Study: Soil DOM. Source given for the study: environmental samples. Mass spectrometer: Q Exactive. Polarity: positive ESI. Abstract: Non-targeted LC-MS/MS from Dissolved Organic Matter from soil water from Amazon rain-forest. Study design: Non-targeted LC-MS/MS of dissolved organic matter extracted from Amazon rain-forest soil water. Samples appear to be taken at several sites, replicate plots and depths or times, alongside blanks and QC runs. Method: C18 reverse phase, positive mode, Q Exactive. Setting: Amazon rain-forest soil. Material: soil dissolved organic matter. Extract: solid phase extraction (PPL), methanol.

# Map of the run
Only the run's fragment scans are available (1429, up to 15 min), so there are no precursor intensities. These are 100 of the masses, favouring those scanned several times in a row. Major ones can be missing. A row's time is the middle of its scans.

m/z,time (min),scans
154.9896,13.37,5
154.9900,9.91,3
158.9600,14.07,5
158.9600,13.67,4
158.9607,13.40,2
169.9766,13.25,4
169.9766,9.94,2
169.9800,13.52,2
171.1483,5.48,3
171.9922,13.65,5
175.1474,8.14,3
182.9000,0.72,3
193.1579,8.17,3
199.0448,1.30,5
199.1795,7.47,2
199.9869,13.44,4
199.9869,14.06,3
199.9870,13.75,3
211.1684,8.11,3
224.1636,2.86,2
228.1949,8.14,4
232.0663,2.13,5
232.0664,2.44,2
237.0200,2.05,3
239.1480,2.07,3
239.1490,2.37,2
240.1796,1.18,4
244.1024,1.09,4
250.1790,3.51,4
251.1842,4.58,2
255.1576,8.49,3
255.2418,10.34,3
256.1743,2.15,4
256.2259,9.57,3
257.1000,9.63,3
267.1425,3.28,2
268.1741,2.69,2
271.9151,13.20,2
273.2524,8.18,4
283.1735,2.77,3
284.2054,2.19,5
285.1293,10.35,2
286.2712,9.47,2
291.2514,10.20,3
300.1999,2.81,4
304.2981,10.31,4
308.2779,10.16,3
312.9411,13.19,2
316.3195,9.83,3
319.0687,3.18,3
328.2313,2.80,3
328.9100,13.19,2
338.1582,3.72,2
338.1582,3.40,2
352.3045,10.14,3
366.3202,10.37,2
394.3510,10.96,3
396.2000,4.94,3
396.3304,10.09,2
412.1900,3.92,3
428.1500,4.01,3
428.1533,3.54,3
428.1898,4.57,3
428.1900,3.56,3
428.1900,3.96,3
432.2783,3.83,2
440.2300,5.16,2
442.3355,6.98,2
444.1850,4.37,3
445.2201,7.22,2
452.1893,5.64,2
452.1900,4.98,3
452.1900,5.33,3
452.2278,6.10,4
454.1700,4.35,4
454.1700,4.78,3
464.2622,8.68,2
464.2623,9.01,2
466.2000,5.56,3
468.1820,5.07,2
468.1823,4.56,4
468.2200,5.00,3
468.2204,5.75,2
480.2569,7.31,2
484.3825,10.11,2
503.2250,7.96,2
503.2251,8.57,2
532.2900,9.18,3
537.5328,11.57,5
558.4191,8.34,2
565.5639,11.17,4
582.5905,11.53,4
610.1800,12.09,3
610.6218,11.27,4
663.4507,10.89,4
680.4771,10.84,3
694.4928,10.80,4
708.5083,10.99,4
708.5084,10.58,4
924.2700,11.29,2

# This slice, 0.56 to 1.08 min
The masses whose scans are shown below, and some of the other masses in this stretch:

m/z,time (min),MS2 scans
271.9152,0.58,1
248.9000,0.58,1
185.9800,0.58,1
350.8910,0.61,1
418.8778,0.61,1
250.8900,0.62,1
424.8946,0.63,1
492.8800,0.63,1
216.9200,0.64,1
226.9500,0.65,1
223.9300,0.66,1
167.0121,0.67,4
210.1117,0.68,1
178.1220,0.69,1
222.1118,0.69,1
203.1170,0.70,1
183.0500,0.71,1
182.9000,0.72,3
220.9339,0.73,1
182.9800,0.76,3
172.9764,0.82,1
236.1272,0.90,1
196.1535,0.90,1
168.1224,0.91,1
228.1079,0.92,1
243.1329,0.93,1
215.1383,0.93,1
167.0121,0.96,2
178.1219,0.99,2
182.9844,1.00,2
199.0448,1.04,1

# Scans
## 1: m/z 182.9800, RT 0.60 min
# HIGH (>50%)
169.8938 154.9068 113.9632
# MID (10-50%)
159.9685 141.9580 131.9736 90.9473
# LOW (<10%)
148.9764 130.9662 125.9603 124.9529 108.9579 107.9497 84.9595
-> Reads as inorganic or metal-containing ion.

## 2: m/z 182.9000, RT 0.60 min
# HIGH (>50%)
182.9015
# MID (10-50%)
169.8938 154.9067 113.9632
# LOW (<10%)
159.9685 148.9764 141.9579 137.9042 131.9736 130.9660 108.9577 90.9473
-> Reads as inorganic or metal-containing ion.

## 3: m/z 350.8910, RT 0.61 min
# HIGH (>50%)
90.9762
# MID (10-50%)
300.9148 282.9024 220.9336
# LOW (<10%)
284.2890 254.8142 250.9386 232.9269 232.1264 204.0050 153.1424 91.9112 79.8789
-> Reads as inorganic or metal-containing ion.

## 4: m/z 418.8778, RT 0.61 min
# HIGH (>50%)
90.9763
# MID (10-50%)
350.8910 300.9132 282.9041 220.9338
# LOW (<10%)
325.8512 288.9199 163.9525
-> Reads as inorganic or metal-containing ion.

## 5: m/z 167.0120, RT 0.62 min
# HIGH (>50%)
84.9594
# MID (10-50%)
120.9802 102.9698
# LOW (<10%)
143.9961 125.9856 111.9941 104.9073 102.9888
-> Reads as inorganic or metal-containing ion.

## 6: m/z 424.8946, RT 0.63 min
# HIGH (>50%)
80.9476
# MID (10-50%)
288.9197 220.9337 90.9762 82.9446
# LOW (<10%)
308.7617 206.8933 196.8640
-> Reads as inorganic or metal-containing ion.

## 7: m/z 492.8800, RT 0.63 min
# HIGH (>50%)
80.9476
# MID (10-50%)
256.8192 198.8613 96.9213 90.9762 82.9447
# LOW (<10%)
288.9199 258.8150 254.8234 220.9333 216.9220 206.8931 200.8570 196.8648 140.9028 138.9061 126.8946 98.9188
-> Reads as inorganic or metal-containing ion.

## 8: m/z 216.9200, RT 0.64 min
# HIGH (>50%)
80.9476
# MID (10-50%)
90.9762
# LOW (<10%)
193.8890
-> Reads as inorganic or metal-containing ion.

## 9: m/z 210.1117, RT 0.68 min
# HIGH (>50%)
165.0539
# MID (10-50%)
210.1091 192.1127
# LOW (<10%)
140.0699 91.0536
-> Ion formula C11H16NO3+; adduct and structure open.
Peak formulas, by exact mass:
  165.0539 C9H9O3+ loss of C2H7N
  210.1091 C11H16NO3+ (precursor)

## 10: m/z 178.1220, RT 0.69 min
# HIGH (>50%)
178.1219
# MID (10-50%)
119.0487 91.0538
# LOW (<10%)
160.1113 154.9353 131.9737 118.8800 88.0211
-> Ion formula C11H16NO+; adduct and structure open.
Peak formulas, by exact mass:
  91.0538 C7H7+ loss of C4H9NO
  119.0487 C8H7O+ loss of C3H9N
  178.1219 C11H16NO+ (precursor)
Structure candidates for C11H16NO [M]+, most likely first:
  48% trimethyl(phenacyl)azanium, C[N+](C)(C)CC(=O)c1ccccc1
  52% something else

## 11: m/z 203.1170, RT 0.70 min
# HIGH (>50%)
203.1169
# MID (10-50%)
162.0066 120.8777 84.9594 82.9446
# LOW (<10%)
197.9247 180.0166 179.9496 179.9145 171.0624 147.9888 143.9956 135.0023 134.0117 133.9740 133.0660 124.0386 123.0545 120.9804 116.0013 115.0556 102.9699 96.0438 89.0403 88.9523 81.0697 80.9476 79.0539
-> Best ion formula, uncertain: C12H15N2O+. A better scan would help confirm this.

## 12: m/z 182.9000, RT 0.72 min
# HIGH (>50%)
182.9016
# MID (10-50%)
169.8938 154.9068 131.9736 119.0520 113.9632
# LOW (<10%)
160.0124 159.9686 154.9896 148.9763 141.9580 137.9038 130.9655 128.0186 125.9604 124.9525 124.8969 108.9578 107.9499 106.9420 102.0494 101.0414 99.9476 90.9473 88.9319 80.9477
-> Reads as inorganic or metal-containing ion.

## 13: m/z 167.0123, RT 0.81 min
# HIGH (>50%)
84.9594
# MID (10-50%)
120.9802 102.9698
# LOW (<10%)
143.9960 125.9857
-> Reads as inorganic or metal-containing ion.

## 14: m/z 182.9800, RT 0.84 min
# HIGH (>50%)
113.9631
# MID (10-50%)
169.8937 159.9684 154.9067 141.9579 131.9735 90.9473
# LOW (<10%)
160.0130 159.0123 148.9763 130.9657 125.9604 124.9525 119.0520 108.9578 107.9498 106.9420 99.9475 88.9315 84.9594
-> Reads as inorganic or metal-containing ion.

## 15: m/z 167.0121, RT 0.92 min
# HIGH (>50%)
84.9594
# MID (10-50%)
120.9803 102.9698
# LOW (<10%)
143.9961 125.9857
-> Reads as inorganic or metal-containing ion.

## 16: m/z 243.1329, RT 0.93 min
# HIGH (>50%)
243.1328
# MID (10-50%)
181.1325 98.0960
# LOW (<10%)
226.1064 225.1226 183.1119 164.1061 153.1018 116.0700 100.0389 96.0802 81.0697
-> Ion formula C11H19N2O4+; adduct and structure open.
Peak formulas, by exact mass:
  81.0697 C6H9+
  96.0802 C6H10N+
  98.0960 C6H12N+
  116.0700 C5H10NO2+
  164.1061 C10H14NO+ loss of CH5NO3
  181.1325 C10H17N2O+ loss of CH2O3
  183.1119 C9H15N2O2+ loss of C2H4O2
  225.1226 C11H17N2O3+ loss of H2O
  226.1064 C11H16NO4+ loss of NH3
  243.1328 C11H19N2O4+ (precursor)

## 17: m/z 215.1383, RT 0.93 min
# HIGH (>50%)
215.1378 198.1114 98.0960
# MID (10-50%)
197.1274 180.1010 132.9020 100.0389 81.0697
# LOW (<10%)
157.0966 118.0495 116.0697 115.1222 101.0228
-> Ion C10H19N2O3+, likely [M+H]+ of C10H18N2O3; structure open.
Peak formulas, by exact mass:
  81.0697 C6H9+
  98.0960 C6H12N+
  100.0389 C4H6NO2+
  118.0495 C4H8NO3+ loss of C6H11N
  157.0966 C7H13N2O2+ loss of C3H6O
  180.1010 C10H14NO2+ loss of H2O + NH3
  197.1274 C10H17N2O2+ loss of H2O
  198.1114 C10H16NO3+ loss of NH3
  215.1378 C10H19N2O3+ (precursor)

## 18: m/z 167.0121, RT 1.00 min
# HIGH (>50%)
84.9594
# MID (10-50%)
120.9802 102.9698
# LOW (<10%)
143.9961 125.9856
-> Reads as inorganic or metal-containing ion.

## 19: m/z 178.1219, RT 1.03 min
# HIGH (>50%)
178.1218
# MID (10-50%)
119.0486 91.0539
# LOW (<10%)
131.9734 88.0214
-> Ion formula C11H16NO+; adduct and structure open.
Peak formulas, by exact mass:
  91.0539 C7H7+ loss of C4H9NO
  119.0486 C8H7O+ loss of C3H9N
  178.1218 C11H16NO+ (precursor)
Structure candidates for C11H16NO [M]+, most likely first:
  15% trimethyl(phenacyl)azanium, C[N+](C)(C)CC(=O)c1ccccc1
  5% (2-formylphenyl)methyl-trimethylazanium, C[N+](C)(C)Cc1ccccc1C=O
  80% something else

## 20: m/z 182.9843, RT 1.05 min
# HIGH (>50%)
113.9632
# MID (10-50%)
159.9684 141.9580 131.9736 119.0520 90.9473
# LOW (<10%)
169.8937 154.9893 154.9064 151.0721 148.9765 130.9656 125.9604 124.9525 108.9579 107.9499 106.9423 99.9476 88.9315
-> Reads as inorganic or metal-containing ion.

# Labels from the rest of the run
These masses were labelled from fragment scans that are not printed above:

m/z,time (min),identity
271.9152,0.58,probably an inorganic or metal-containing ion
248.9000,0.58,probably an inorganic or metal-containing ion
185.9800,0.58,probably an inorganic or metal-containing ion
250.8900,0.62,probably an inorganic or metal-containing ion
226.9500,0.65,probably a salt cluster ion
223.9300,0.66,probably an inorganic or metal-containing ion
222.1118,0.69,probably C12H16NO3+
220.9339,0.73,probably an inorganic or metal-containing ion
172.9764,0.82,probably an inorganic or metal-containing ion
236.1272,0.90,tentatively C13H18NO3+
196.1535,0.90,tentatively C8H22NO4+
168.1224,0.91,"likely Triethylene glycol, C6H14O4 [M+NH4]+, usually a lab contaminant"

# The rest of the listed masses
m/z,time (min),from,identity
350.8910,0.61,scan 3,probably an inorganic or metal-containing ion
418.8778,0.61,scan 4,probably an inorganic or metal-containing ion
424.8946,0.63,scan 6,probably an inorganic or metal-containing ion
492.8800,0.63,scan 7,probably an inorganic or metal-containing ion
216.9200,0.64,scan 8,probably an inorganic or metal-containing ion
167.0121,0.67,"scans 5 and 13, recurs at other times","probably an inorganic or metal-containing ion (perhaps background, or a peak's tail)"
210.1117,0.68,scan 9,C11H16NO3+
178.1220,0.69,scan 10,C11H16NO+
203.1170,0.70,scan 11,tentatively C12H15N2O+
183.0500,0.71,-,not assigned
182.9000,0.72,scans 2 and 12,probably an inorganic or metal-containing ion
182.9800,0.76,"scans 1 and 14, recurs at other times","probably an inorganic or metal-containing ion (perhaps background, or a peak's tail)"
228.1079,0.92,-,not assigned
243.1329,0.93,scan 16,C11H19N2O4+
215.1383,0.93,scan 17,probably C10H18N2O3 [M+H]+
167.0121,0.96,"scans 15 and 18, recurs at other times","probably an inorganic or metal-containing ion (perhaps background, or a peak's tail)"
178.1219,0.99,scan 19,C11H16NO+
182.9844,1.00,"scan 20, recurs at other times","probably an inorganic or metal-containing ion (perhaps background, or a peak's tail)"
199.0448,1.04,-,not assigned